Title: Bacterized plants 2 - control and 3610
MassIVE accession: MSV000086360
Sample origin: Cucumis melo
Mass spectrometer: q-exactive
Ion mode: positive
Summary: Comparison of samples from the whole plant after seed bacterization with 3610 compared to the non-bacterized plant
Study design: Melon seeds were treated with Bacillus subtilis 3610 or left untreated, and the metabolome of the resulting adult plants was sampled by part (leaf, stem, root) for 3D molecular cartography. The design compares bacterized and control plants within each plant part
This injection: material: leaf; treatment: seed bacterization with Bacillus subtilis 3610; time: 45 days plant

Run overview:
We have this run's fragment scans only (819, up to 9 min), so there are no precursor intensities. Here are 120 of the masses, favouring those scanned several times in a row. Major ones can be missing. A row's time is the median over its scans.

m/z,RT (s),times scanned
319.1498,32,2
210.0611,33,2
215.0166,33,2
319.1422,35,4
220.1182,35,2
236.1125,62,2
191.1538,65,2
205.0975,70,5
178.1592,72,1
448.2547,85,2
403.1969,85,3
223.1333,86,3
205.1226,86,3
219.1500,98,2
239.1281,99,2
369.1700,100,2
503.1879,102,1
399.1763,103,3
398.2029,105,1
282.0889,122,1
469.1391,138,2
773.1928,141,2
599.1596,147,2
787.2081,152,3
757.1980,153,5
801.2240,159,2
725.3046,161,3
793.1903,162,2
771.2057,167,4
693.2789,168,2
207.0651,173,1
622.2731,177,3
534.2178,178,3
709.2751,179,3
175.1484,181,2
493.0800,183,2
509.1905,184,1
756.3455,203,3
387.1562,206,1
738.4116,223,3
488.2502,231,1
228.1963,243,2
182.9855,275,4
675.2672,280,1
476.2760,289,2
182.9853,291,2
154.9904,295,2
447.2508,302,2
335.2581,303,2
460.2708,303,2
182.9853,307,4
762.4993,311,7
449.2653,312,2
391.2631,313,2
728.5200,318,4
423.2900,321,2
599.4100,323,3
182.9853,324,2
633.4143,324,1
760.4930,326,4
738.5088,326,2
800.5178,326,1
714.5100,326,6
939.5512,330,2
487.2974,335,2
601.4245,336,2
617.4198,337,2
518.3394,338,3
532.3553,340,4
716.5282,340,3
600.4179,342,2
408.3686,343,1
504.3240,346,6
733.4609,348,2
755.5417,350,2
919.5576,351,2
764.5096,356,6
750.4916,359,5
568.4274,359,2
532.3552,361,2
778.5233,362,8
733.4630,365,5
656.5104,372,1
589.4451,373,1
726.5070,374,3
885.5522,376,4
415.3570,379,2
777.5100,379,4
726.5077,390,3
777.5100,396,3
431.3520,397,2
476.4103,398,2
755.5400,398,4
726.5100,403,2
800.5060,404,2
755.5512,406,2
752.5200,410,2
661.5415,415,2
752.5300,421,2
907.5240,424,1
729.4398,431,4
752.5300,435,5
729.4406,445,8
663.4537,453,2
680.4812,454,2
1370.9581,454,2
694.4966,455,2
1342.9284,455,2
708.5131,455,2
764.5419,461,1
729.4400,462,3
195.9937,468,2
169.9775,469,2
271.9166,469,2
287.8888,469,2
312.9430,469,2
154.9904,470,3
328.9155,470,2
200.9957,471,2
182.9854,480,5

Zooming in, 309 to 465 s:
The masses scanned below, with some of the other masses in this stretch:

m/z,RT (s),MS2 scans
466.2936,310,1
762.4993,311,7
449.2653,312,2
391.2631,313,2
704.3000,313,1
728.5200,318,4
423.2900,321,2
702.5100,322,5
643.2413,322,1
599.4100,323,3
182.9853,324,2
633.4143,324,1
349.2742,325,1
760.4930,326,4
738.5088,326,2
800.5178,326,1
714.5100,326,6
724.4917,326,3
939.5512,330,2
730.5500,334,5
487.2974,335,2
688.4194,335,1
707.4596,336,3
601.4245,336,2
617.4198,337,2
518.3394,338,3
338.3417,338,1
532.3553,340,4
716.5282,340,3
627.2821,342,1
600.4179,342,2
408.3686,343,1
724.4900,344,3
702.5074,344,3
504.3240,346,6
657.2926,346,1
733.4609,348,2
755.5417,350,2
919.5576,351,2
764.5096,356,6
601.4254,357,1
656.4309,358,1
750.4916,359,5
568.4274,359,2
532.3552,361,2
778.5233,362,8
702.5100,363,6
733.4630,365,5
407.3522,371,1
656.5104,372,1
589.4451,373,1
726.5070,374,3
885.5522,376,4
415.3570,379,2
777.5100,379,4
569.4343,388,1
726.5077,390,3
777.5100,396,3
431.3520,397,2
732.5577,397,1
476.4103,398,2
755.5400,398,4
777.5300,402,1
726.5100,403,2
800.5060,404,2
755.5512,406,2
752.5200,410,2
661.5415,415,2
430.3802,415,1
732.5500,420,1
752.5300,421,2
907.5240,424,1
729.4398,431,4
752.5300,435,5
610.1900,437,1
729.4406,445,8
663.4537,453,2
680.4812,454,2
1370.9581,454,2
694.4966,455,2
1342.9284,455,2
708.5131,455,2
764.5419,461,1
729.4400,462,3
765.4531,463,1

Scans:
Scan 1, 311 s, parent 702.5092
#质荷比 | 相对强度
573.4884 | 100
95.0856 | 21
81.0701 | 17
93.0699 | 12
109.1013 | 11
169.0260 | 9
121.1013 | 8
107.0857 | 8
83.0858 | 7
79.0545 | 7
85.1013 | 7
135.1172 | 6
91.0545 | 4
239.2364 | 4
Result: Ion formula C38H73NO8P+; adduct and structure open. Class: Glycerophospholipids.
Peak formulas, by exact mass:
79.0545 = C6H7+
81.0701 = C6H9+
83.0858 = C6H11+
85.1013 = C6H13+
91.0545 = C7H7+
93.0699 = C7H9+
95.0856 = C7H11+
107.0857 = C8H11+
109.1013 = C8H13+
121.1013 = C9H13+
135.1172 = C10H15+
169.0260 = C4H10O5P+
239.2364 = C16H31O+
573.4884 = C37H65O4+

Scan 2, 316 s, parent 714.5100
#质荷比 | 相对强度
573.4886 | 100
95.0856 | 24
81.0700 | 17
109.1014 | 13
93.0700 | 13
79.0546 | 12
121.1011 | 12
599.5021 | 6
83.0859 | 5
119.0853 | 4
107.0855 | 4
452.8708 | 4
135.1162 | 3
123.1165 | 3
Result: Fragments are those of a phosphatidylethanolamine. Mass fits PE 34:3, C39H72NO8P, as [M+H]+.
Peak formulas, by exact mass:
79.0546 = C6H7+
81.0700 = C6H9+
83.0859 = C6H11+
93.0700 = C7H9+
95.0856 = C7H11+
109.1014 = C8H13+
121.1011 = C9H13+
573.4886 = C37H65O4+ (C2H8NO4P lost)

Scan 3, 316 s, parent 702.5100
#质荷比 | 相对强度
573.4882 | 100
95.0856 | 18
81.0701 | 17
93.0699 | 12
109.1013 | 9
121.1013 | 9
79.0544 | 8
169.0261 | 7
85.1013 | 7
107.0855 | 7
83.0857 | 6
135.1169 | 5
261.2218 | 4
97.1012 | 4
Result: Ion formula C38H73NO8P+; adduct and structure open. Class: Glycerophospholipids.
Peak formulas, by exact mass:
79.0544 = C6H7+
81.0701 = C6H9+
83.0857 = C6H11+
85.1013 = C6H13+
93.0699 = C7H9+
95.0856 = C7H11+
97.1012 = C7H13+
107.0855 = C8H11+
109.1013 = C8H13+
121.1013 = C9H13+
135.1169 = C10H15+
169.0261 = C4H10O5P+
261.2218 = C18H29O+
573.4882 = C37H65O4+

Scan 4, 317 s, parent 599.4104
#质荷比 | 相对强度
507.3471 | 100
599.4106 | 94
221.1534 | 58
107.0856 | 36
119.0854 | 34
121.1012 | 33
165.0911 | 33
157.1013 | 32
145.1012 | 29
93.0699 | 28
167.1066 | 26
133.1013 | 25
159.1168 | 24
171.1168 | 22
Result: Ion formula C40H55O4+; adduct and structure open. Class: Prenol lipids.
Peak formulas, by exact mass:
93.0699 = C7H9+
107.0856 = C8H11+
119.0854 = C9H11+
121.1012 = C9H13+
133.1013 = C10H13+
145.1012 = C11H13+
157.1013 = C12H13+
159.1168 = C12H15+
165.0911 = C10H13O2+
167.1066 = C10H15O2+
171.1168 = C13H15+
221.1534 = C14H21O2+
507.3471 = C33H47O4+ (C7H8 lost)
599.4106 = precursor

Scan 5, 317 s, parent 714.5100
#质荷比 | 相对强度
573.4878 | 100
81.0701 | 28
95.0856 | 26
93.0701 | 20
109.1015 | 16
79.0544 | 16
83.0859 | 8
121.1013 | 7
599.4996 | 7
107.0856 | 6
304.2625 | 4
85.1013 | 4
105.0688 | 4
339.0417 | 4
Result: [M+H]+ of PE 34:3, C39H72NO8P (rule-based lipid annotation). Sum composition; the individual chains are not resolved.
Peak formulas, by exact mass:
79.0544 = C6H7+
81.0701 = C6H9+
83.0859 = C6H11+
85.1013 = C6H13+
93.0701 = C7H9+
95.0856 = C7H11+
107.0856 = C8H11+
109.1015 = C8H13+
121.1013 = C9H13+
304.2625 = C20H34NO+
573.4878 = C37H65O4+ (C2H8NO4P lost)

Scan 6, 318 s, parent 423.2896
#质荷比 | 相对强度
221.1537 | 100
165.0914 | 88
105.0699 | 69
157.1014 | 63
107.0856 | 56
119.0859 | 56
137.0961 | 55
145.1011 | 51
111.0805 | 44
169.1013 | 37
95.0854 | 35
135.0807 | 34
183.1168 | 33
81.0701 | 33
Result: Ion formula C28H39O3+; adduct and structure open.
Peak formulas, by exact mass:
81.0701 = C6H9+
95.0854 = C7H11+
105.0699 = C8H9+
107.0856 = C8H11+
111.0805 = C7H11O+
119.0859 = C9H11+
135.0807 = C9H11O+
137.0961 = C9H13O+
145.1011 = C11H13+
157.1014 = C12H13+
165.0914 = C10H13O2+
169.1013 = C13H13+
183.1168 = C14H15+
221.1537 = C14H21O2+

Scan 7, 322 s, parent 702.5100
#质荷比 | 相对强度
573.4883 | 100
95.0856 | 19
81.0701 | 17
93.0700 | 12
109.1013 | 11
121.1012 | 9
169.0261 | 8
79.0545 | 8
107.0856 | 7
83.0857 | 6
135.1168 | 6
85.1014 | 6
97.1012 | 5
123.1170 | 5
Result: Ion formula C38H73NO8P+; adduct and structure open. Class: Glycerophospholipids.
Peak formulas, by exact mass:
79.0545 = C6H7+
81.0701 = C6H9+
83.0857 = C6H11+
85.1014 = C6H13+
93.0700 = C7H9+
95.0856 = C7H11+
97.1012 = C7H13+
107.0856 = C8H11+
109.1013 = C8H13+
121.1012 = C9H13+
123.1170 = C9H15+
135.1168 = C10H15+
169.0261 = C4H10O5P+
573.4883 = C37H65O4+

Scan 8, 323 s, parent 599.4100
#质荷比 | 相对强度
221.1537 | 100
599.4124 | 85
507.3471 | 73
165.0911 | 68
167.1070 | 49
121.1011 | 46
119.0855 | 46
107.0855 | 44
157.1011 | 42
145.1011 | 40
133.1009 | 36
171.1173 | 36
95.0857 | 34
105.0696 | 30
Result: Ion formula C40H55O4+; adduct and structure open. Class: Prenol lipids.
Peak formulas, by exact mass:
95.0857 = C7H11+
105.0696 = C8H9+
107.0855 = C8H11+
119.0855 = C9H11+
121.1011 = C9H13+
133.1009 = C10H13+
145.1011 = C11H13+
157.1011 = C12H13+
165.0911 = C10H13O2+
167.1070 = C10H15O2+
171.1173 = C13H15+
221.1537 = C14H21O2+
507.3471 = C33H47O4+ (C7H8 lost)
599.4124 = precursor

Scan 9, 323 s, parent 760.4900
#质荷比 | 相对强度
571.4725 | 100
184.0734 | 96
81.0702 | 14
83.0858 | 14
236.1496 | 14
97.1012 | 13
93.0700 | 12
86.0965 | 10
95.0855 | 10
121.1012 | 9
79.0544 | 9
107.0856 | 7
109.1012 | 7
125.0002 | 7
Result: Ion formula C41H72NNaO8P+; adduct and structure open. Class: Glycerophospholipids. Another ion of the same compound would help confirm this.
Peak formulas, by exact mass:
79.0544 = C6H7+
81.0702 = C6H9+
83.0858 = C6H11+
86.0965 = C5H12N+
93.0700 = C7H9+
95.0855 = C7H11+
97.1012 = C7H13+
107.0856 = C8H11+
109.1012 = C8H13+
121.1012 = C9H13+
236.1496 = C10H22NO5+

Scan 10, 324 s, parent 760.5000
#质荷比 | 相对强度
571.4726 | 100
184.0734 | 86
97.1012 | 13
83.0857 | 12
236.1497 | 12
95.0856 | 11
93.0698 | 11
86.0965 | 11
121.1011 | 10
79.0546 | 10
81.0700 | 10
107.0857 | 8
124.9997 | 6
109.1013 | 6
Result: Low-mass fragments fit 121.1011 C9H13+, 109.1013 C8H13+, 107.0857 C8H11+, 97.1012 C7H13+, 95.0856 C7H11+, 93.0698 C7H9+, 86.0965 C5H12N+, 83.0857 C6H11+, 81.0700 C6H9+, 79.0546 C6H7+.

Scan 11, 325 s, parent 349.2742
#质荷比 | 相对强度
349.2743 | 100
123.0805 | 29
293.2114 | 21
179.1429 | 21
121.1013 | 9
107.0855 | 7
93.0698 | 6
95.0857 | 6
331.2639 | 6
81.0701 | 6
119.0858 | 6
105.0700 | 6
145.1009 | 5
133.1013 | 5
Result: Ion formula C22H37O3+; adduct and structure open. A better scan would help confirm this.
Peak formulas, by exact mass:
81.0701 = C6H9+
93.0698 = C7H9+
95.0857 = C7H11+
105.0700 = C8H9+
107.0855 = C8H11+
119.0858 = C9H11+
121.1013 = C9H13+
123.0805 = C8H11O+
133.1013 = C10H13+
145.1009 = C11H13+
179.1429 = C12H19O+ (C10H18O2 lost)
293.2114 = C18H29O3+ (C4H8 lost)
331.2639 = C22H35O2+ (H2O lost)
349.2743 = precursor

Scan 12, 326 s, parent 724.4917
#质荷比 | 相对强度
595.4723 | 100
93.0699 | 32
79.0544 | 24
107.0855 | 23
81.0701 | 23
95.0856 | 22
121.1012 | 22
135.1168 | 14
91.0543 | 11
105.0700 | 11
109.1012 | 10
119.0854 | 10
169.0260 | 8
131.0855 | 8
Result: Ion formula C38H72NNaO8P+; adduct and structure open. Another ion of the same compound would help confirm this.
Peak formulas, by exact mass:
79.0544 = C6H7+
81.0701 = C6H9+
91.0543 = C7H7+
93.0699 = C7H9+
95.0856 = C7H11+
105.0700 = C8H9+
107.0855 = C8H11+
109.1012 = C8H13+
119.0854 = C9H11+
121.1012 = C9H13+
131.0855 = C10H11+
135.1168 = C10H15+

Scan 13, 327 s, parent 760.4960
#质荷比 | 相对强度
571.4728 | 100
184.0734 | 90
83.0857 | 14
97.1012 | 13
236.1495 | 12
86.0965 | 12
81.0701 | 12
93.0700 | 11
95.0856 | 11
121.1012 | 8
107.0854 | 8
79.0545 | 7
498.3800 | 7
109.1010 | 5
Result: Formula only (level 4): ion C43H71NO8P+; adduct uncertain.
Peak formulas, by exact mass:
79.0545 = C6H7+
81.0701 = C6H9+
83.0857 = C6H11+
86.0965 = C5H12N+
93.0700 = C7H9+
95.0856 = C7H11+
97.1012 = C7H13+
107.0854 = C8H11+
109.1010 = C8H13+
121.1012 = C9H13+
184.0734 = C5H15NO4P+
236.1495 = C10H22NO5+
571.4728 = C37H63O4+ (C6H8NO4P lost)

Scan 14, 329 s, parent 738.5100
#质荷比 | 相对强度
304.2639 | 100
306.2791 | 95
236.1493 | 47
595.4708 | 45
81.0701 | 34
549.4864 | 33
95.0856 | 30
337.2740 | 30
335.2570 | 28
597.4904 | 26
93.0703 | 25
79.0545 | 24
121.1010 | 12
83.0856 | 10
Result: Likely formula C41H72NO8P ([M+H]+, ion C41H73NO8P+). Class: Glycerophospholipids.
Peak formulas, by exact mass:
79.0545 = C6H7+
81.0701 = C6H9+
83.0856 = C6H11+
93.0703 = C7H9+
95.0856 = C7H11+
121.1010 = C9H13+
236.1493 = C10H22NO5+
304.2639 = C20H34NO+
306.2791 = C20H36NO+
335.2570 = C21H35O3+
337.2740 = C21H37O3+
549.4864 = C35H65O4+ (C6H8NO4P lost)
597.4904 = C39H65O4+ (C2H8NO4P lost)

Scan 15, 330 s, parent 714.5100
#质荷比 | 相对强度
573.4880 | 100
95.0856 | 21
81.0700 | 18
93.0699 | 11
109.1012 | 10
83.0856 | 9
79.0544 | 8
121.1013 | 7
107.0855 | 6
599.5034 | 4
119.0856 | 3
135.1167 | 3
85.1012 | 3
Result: Level 3: PE 34:3 | C39H72NO8P | [M+H]+. Only the total of carbons and double bonds is known.
Peak formulas, by exact mass:
79.0544 = C6H7+
81.0700 = C6H9+
83.0856 = C6H11+
93.0699 = C7H9+
95.0856 = C7H11+
107.0855 = C8H11+
109.1012 = C8H13+
121.1013 = C9H13+
573.4880 = C37H65O4+ (C2H8NO4P lost)

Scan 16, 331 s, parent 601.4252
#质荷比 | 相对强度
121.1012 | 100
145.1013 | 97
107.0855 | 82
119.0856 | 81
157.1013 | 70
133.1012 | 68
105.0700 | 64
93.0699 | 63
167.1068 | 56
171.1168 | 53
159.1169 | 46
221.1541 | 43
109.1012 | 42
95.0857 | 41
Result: Ion formula C40H57O4+; adduct and structure open. Class: Prenol lipids.
Peak formulas, by exact mass:
93.0699 = C7H9+
95.0857 = C7H11+
105.0700 = C8H9+
107.0855 = C8H11+
109.1012 = C8H13+
119.0856 = C9H11+
121.1012 = C9H13+
133.1012 = C10H13+
145.1013 = C11H13+
157.1013 = C12H13+
159.1169 = C12H15+
167.1068 = C10H15O2+
171.1168 = C13H15+
221.1541 = C14H21O2+

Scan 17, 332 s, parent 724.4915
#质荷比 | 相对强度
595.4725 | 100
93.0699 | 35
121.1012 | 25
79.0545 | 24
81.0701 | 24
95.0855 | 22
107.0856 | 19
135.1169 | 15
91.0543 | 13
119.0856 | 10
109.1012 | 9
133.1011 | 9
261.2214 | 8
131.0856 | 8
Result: Ion formula C38H72NNaO8P+; adduct and structure open. Another ion of the same compound would help confirm this.
Peak formulas, by exact mass:
79.0545 = C6H7+
81.0701 = C6H9+
91.0543 = C7H7+
93.0699 = C7H9+
95.0855 = C7H11+
107.0856 = C8H11+
109.1012 = C8H13+
119.0856 = C9H11+
121.1012 = C9H13+
131.0856 = C10H11+
133.1011 = C10H13+
135.1169 = C10H15+
261.2214 = C18H29O+

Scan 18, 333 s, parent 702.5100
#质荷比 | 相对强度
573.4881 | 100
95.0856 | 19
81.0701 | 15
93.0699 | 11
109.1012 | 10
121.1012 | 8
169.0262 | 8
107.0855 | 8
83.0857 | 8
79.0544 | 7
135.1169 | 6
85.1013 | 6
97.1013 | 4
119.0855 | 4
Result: Ion formula C38H73NO8P+; adduct and structure open. Class: Glycerophospholipids.
Peak formulas, by exact mass:
79.0544 = C6H7+
81.0701 = C6H9+
83.0857 = C6H11+
85.1013 = C6H13+
93.0699 = C7H9+
95.0856 = C7H11+
97.1013 = C7H13+
107.0855 = C8H11+
109.1012 = C8H13+
119.0855 = C9H11+
121.1012 = C9H13+
135.1169 = C10H15+
169.0262 = C4H10O5P+
573.4881 = C37H65O4+

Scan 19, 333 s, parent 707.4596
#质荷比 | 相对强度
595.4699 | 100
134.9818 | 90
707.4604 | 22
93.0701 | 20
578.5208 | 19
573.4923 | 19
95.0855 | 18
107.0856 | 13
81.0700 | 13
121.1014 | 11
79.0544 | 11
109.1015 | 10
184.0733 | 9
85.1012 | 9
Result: Likely formula C38H69O8P ([M+Na]+, ion C38H69NaO8P+). Class: Glycerophospholipids.
Peak formulas, by exact mass:
79.0544 = C6H7+
81.0700 = C6H9+
85.1012 = C6H13+
93.0701 = C7H9+
95.0855 = C7H11+
107.0856 = C8H11+
109.1015 = C8H13+
121.1014 = C9H13+
134.9818 = CH5NaO4P+
707.4604 = precursor

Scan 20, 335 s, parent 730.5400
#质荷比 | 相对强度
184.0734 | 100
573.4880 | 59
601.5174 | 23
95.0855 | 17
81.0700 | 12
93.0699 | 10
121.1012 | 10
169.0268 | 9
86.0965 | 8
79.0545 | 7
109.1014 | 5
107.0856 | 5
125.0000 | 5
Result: Level 3: PC 32:2 | C40H76NO8P | [M+H]+. Sum composition; the individual chains are not resolved.
Peak formulas, by exact mass:
79.0545 = C6H7+
81.0700 = C6H9+
86.0965 = C5H12N+
93.0699 = C7H9+
95.0855 = C7H11+
107.0856 = C8H11+
109.1014 = C8H13+
121.1012 = C9H13+
125.0000 = C2H6O4P+
169.0268 = C4H10O5P+
184.0734 = C5H15NO4P+
573.4880 = C37H65O4+
601.5174 = C39H69O4+

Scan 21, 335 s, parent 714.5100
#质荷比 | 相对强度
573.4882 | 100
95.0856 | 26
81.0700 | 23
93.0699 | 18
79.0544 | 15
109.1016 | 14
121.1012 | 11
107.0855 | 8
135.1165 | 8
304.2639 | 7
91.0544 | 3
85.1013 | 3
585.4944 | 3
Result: PE 34:3, C39H72NO8P, [M+H]+; phosphatidylethanolamine by its class-specific fragments.
Peak formulas, by exact mass:
79.0544 = C6H7+
81.0700 = C6H9+
93.0699 = C7H9+
95.0856 = C7H11+
107.0855 = C8H11+
109.1016 = C8H13+
121.1012 = C9H13+
135.1165 = C10H15+
304.2639 = C20H34NO+
573.4882 = C37H65O4+ (C2H8NO4P lost)

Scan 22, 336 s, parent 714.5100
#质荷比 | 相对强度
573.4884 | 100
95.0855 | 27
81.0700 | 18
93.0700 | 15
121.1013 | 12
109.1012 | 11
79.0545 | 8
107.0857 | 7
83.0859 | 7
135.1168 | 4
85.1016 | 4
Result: PE 34:3, C39H72NO8P, [M+H]+; phosphatidylethanolamine by its class-specific fragments.
Peak formulas, by exact mass:
79.0545 = C6H7+
81.0700 = C6H9+
83.0859 = C6H11+
93.0700 = C7H9+
95.0855 = C7H11+
107.0857 = C8H11+
109.1012 = C8H13+
121.1013 = C9H13+
573.4884 = C37H65O4+ (C2H8NO4P lost)

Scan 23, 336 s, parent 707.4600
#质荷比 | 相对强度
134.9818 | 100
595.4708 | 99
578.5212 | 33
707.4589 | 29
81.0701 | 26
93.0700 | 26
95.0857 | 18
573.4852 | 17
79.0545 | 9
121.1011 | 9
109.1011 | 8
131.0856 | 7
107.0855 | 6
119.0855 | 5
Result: Likely formula C38H69O8P ([M+Na]+, ion C38H69NaO8P+). Class: Glycerophospholipids.
Peak formulas, by exact mass:
79.0545 = C6H7+
81.0701 = C6H9+
93.0700 = C7H9+
95.0857 = C7H11+
107.0855 = C8H11+
109.1011 = C8H13+
119.0855 = C9H11+
121.1011 = C9H13+
131.0856 = C10H11+
134.9818 = CH5NaO4P+
573.4852 = C35H66NaO4+ (C3H3O4P lost)
707.4589 = precursor

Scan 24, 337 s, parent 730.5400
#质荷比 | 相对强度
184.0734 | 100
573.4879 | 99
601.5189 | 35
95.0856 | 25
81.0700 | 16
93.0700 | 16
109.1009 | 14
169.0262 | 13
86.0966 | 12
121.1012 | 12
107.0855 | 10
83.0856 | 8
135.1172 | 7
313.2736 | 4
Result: Ion formula C40H77NO8P+; adduct and structure open. Class: Glycerophospholipids.
Peak formulas, by exact mass:
81.0700 = C6H9+
83.0856 = C6H11+
86.0966 = C5H12N+
93.0700 = C7H9+
95.0856 = C7H11+
107.0855 = C8H11+
109.1009 = C8H13+
121.1012 = C9H13+
135.1172 = C10H15+
169.0262 = C4H10O5P+
184.0734 = C5H15NO4P+
313.2736 = C19H37O3+
573.4879 = C37H65O4+
601.5189 = C39H69O4+

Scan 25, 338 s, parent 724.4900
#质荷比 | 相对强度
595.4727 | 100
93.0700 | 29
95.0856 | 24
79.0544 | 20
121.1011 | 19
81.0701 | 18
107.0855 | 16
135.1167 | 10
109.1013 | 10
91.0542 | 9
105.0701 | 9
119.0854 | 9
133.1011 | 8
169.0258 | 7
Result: Ion formula C38H72NNaO8P+; adduct and structure open. Another ion of the same compound would help confirm this.
Peak formulas, by exact mass:
79.0544 = C6H7+
81.0701 = C6H9+
91.0542 = C7H7+
93.0700 = C7H9+
95.0856 = C7H11+
105.0701 = C8H9+
107.0855 = C8H11+
109.1013 = C8H13+
119.0854 = C9H11+
121.1011 = C9H13+
133.1011 = C10H13+
135.1167 = C10H15+

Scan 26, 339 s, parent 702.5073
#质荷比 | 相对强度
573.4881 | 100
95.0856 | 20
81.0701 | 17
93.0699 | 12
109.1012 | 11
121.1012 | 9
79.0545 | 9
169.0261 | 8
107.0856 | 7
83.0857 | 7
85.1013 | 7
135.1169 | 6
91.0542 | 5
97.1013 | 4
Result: Ion formula C38H73NO8P+; adduct and structure open. Class: Glycerophospholipids.
Peak formulas, by exact mass:
79.0545 = C6H7+
81.0701 = C6H9+
83.0857 = C6H11+
85.1013 = C6H13+
91.0542 = C7H7+
93.0699 = C7H9+
95.0856 = C7H11+
97.1013 = C7H13+
107.0856 = C8H11+
109.1012 = C8H13+
121.1012 = C9H13+
135.1169 = C10H15+
169.0261 = C4H10O5P+
573.4881 = C37H65O4+

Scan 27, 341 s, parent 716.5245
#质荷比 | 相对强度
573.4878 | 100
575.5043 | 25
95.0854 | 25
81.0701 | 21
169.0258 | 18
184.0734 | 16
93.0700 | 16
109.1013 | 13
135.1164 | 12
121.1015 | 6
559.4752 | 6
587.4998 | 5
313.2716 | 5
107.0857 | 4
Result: Ion formula C39H75NO8P+; adduct and structure open. Class: Glycerophospholipids.
Peak formulas, by exact mass:
81.0701 = C6H9+
93.0700 = C7H9+
95.0854 = C7H11+
107.0857 = C8H11+
109.1013 = C8H13+
121.1015 = C9H13+
135.1164 = C10H15+
169.0258 = C4H10O5P+
184.0734 = C5H15NO4P+
573.4878 = C37H65O4+
575.5043 = C37H67O4+ (C2H8NO4P lost)

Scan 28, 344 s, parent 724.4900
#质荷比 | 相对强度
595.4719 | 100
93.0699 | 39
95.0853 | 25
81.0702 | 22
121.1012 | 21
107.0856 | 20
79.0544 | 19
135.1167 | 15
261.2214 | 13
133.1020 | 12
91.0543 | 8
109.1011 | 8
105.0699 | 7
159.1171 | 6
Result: Ion formula C38H72NNaO8P+; adduct and structure open. Another ion of the same compound would help confirm this.
Peak formulas, by exact mass:
79.0544 = C6H7+
81.0702 = C6H9+
91.0543 = C7H7+
93.0699 = C7H9+
95.0853 = C7H11+
105.0699 = C8H9+
107.0856 = C8H11+
109.1011 = C8H13+
121.1012 = C9H13+
133.1020 = C10H13+
135.1167 = C10H15+
159.1171 = C12H15+
261.2214 = C18H29O+

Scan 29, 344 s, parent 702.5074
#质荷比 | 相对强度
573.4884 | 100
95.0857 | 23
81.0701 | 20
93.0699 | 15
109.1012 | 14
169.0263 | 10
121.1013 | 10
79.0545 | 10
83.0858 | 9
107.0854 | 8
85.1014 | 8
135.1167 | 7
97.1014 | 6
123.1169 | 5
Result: Ion formula C38H73NO8P+; adduct and structure open. Class: Glycerophospholipids.
Peak formulas, by exact mass:
79.0545 = C6H7+
81.0701 = C6H9+
83.0858 = C6H11+
85.1014 = C6H13+
93.0699 = C7H9+
95.0857 = C7H11+
97.1014 = C7H13+
107.0854 = C8H11+
109.1012 = C8H13+
121.1013 = C9H13+
123.1169 = C9H15+
135.1167 = C10H15+
169.0263 = C4H10O5P+
573.4884 = C37H65O4+

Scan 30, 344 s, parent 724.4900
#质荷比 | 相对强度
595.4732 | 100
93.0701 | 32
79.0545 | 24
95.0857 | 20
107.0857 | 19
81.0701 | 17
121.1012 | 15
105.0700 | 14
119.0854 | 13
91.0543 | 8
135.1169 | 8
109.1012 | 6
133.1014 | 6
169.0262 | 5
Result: Ion formula C38H72NNaO8P+; adduct and structure open. Another ion of the same compound would help confirm this.
Peak formulas, by exact mass:
79.0545 = C6H7+
81.0701 = C6H9+
91.0543 = C7H7+
93.0701 = C7H9+
95.0857 = C7H11+
105.0700 = C8H9+
107.0857 = C8H11+
109.1012 = C8H13+
119.0854 = C9H11+
121.1012 = C9H13+
133.1014 = C10H13+
135.1169 = C10H15+
595.4732 = C35H66NO4P+•

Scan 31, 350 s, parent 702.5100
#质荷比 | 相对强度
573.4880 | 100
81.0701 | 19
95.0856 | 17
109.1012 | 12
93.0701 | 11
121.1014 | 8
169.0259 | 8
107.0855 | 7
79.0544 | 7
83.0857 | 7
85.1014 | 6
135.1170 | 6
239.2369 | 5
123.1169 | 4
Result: Ion formula C38H73NO8P+; adduct and structure open. Class: Glycerophospholipids.
Peak formulas, by exact mass:
79.0544 = C6H7+
81.0701 = C6H9+
83.0857 = C6H11+
85.1014 = C6H13+
93.0701 = C7H9+
95.0856 = C7H11+
107.0855 = C8H11+
109.1012 = C8H13+
121.1014 = C9H13+
123.1169 = C9H15+
135.1170 = C10H15+
169.0259 = C4H10O5P+
239.2369 = C16H31O+
573.4880 = C37H65O4+

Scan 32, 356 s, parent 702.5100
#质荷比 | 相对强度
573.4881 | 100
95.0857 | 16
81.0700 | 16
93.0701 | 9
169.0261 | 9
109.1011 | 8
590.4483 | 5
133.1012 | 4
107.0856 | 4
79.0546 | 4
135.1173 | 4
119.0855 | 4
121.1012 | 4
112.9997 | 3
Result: Ion formula C38H73NO8P+; adduct and structure open. Class: Glycerophospholipids.
Peak formulas, by exact mass:
79.0546 = C6H7+
81.0700 = C6H9+
93.0701 = C7H9+
95.0857 = C7H11+
107.0856 = C8H11+
109.1011 = C8H13+
133.1012 = C10H13+
135.1173 = C10H15+
169.0261 = C4H10O5P+
573.4881 = C37H65O4+

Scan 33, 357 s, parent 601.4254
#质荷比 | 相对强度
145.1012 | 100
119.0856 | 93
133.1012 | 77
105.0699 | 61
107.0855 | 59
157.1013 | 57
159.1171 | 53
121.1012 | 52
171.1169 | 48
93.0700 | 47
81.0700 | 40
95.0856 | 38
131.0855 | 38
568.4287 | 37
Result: Ion formula C40H57O4+; adduct and structure open. Class: Prenol lipids.
Peak formulas, by exact mass:
81.0700 = C6H9+
93.0700 = C7H9+
95.0856 = C7H11+
105.0699 = C8H9+
107.0855 = C8H11+
119.0856 = C9H11+
121.1012 = C9H13+
131.0855 = C10H11+
133.1012 = C10H13+
145.1012 = C11H13+
157.1013 = C12H13+
159.1171 = C12H15+
171.1169 = C13H15+

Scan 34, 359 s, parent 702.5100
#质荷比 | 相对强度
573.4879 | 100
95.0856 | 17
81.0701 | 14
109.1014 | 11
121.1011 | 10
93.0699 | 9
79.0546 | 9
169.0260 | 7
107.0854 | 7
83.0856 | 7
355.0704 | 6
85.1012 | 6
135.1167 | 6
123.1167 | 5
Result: Ion formula C38H73NO8P+; adduct and structure open. Class: Glycerophospholipids.
Peak formulas, by exact mass:
79.0546 = C6H7+
81.0701 = C6H9+
83.0856 = C6H11+
85.1012 = C6H13+
93.0699 = C7H9+
95.0856 = C7H11+
107.0854 = C8H11+
109.1014 = C8H13+
121.1011 = C9H13+
123.1167 = C9H15+
135.1167 = C10H15+
169.0260 = C4H10O5P+
573.4879 = C37H65O4+

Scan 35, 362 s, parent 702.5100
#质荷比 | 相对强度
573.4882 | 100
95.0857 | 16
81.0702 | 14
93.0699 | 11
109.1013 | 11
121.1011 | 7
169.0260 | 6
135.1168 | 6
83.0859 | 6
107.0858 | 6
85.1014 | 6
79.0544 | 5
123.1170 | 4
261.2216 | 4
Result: Ion formula C38H73NO8P+; adduct and structure open. Class: Glycerophospholipids.
Peak formulas, by exact mass:
79.0544 = C6H7+
81.0702 = C6H9+
83.0859 = C6H11+
85.1014 = C6H13+
93.0699 = C7H9+
95.0857 = C7H11+
107.0858 = C8H11+
109.1013 = C8H13+
121.1011 = C9H13+
123.1170 = C9H15+
135.1168 = C10H15+
169.0260 = C4H10O5P+
573.4882 = C37H65O4+

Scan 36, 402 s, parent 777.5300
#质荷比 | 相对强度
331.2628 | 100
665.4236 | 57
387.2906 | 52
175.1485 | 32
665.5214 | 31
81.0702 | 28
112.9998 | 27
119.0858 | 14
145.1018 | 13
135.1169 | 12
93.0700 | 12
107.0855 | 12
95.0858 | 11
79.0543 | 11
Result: Low-mass fragments fit 145.1018 C11H13+, 135.1169 C10H15+, 119.0858 C9H11+, 107.0855 C8H11+, 95.0858 C7H11+, 93.0700 C7H9+, 81.0702 C6H9+, 79.0543 C6H7+.

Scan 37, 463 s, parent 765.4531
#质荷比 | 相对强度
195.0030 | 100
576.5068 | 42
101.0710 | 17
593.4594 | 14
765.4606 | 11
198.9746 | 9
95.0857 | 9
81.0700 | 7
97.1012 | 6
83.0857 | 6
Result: Low-mass fragments fit 101.0710 C4H9N2O+, 97.1012 C7H13+, 95.0857 C7H11+, 83.0857 C6H11+, 81.0700 C6H9+.

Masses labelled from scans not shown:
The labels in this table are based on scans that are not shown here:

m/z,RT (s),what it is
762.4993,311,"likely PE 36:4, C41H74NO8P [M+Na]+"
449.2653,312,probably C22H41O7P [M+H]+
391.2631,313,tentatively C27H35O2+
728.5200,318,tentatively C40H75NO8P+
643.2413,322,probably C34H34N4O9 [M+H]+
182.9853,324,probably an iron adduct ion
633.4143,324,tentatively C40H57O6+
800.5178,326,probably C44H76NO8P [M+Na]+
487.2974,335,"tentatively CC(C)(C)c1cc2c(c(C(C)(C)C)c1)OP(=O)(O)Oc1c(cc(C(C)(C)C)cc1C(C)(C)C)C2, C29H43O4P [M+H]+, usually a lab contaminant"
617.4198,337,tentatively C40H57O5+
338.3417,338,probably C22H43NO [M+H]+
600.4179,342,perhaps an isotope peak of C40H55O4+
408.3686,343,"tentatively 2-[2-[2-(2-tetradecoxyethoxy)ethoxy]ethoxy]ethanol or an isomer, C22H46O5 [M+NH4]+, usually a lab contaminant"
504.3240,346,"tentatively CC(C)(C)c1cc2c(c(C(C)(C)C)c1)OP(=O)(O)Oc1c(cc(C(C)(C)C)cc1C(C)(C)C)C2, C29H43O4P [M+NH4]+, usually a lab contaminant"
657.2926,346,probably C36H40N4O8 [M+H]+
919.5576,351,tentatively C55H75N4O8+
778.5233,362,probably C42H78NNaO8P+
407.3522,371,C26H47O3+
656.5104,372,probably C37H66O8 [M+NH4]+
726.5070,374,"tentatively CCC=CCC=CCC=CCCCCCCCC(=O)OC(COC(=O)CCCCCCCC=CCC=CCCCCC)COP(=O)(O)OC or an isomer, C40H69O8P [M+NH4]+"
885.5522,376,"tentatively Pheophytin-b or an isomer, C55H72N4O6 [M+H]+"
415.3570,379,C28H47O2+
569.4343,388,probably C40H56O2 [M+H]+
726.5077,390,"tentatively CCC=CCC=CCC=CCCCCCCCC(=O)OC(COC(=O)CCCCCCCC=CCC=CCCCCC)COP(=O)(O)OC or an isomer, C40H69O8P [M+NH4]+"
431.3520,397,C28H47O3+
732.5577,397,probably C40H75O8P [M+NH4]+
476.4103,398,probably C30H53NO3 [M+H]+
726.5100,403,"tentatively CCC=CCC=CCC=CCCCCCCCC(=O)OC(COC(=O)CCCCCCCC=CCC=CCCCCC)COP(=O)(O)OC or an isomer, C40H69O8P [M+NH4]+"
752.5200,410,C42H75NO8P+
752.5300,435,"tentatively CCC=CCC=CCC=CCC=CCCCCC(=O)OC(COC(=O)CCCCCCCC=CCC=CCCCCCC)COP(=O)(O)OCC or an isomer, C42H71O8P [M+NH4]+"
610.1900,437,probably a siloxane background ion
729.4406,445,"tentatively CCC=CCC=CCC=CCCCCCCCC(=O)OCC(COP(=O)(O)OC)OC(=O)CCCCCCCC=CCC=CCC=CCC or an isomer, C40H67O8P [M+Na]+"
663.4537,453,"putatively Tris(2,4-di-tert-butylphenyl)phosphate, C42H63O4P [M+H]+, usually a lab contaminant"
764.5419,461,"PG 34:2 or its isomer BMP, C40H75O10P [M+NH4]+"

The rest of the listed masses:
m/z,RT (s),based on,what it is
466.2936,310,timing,probably [M+NH4]+ of the molecule that gives 449.2653 (C22H41O7P)
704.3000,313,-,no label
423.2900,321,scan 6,C28H39O3+
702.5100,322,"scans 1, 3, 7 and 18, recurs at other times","C38H73NO8P+ (perhaps background, or a peak's tail)"
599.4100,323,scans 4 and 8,C40H55O4+
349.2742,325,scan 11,probably C22H37O3+
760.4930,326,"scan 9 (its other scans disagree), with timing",probably [M+Na]+ of the molecule that gives 738.5088 (C41H72NO8P)
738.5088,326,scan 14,probably C41H72NO8P [M+H]+
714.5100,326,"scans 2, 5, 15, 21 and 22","PE 34:3, C39H72NO8P [M+H]+"
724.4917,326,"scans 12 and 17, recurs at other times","probably C38H72NNaO8P+ (perhaps background, or a peak's tail)"
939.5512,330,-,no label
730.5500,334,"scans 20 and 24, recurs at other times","PC 32:2, C40H76NO8P [M+H]+ (perhaps background, or a peak's tail)"
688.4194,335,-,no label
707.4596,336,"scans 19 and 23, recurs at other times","probably C38H69O8P [M+Na]+ (perhaps background, or a peak's tail)"
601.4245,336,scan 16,C40H57O4+
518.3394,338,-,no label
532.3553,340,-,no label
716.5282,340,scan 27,C39H75NO8P+
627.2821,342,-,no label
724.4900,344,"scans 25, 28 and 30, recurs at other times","probably C38H72NNaO8P+ (perhaps background, or a peak's tail)"
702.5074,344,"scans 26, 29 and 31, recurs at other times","C38H73NO8P+ (perhaps background, or a peak's tail)"
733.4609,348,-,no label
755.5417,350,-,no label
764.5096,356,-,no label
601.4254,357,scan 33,C40H57O4+
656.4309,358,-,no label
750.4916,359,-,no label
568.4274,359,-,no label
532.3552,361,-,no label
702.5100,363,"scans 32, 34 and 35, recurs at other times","C38H73NO8P+ (perhaps background, or a peak's tail)"
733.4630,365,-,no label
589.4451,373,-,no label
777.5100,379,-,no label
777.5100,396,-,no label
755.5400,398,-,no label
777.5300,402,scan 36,no label
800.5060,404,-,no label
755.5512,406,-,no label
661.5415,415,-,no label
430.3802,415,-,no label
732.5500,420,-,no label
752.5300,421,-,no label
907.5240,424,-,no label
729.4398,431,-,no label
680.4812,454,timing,"probably [M+NH4]+ of the molecule that gives 663.4537 (putatively Tris(2,4-di-tert-butylphenyl)phosphate), usually a lab contaminant"
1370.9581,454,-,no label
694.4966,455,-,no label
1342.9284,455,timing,"probably [2M+NH4]+ of the molecule that gives 663.4537 (putatively Tris(2,4-di-tert-butylphenyl)phosphate), usually a lab contaminant"
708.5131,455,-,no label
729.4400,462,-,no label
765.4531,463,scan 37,no label

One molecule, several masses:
- At 312 s, 2 masses probably come from one molecule, C22H41O7P: 449.2653 [M+H]+ and 466.2936 [M+NH4]+.
- At 326 s, 2 masses probably come from one molecule, C41H72NO8P: 738.5088 [M+H]+ and 760.4930 [M+Na]+.
- At 453 s, 3 masses probably come from one molecule, putatively Tris(2,4-di-tert-butylphenyl)phosphate (C42H63O4P), usually a lab contaminant: 663.4537 [M+H]+, 680.4812 [M+NH4]+ and 1342.9284 [2M+NH4]+.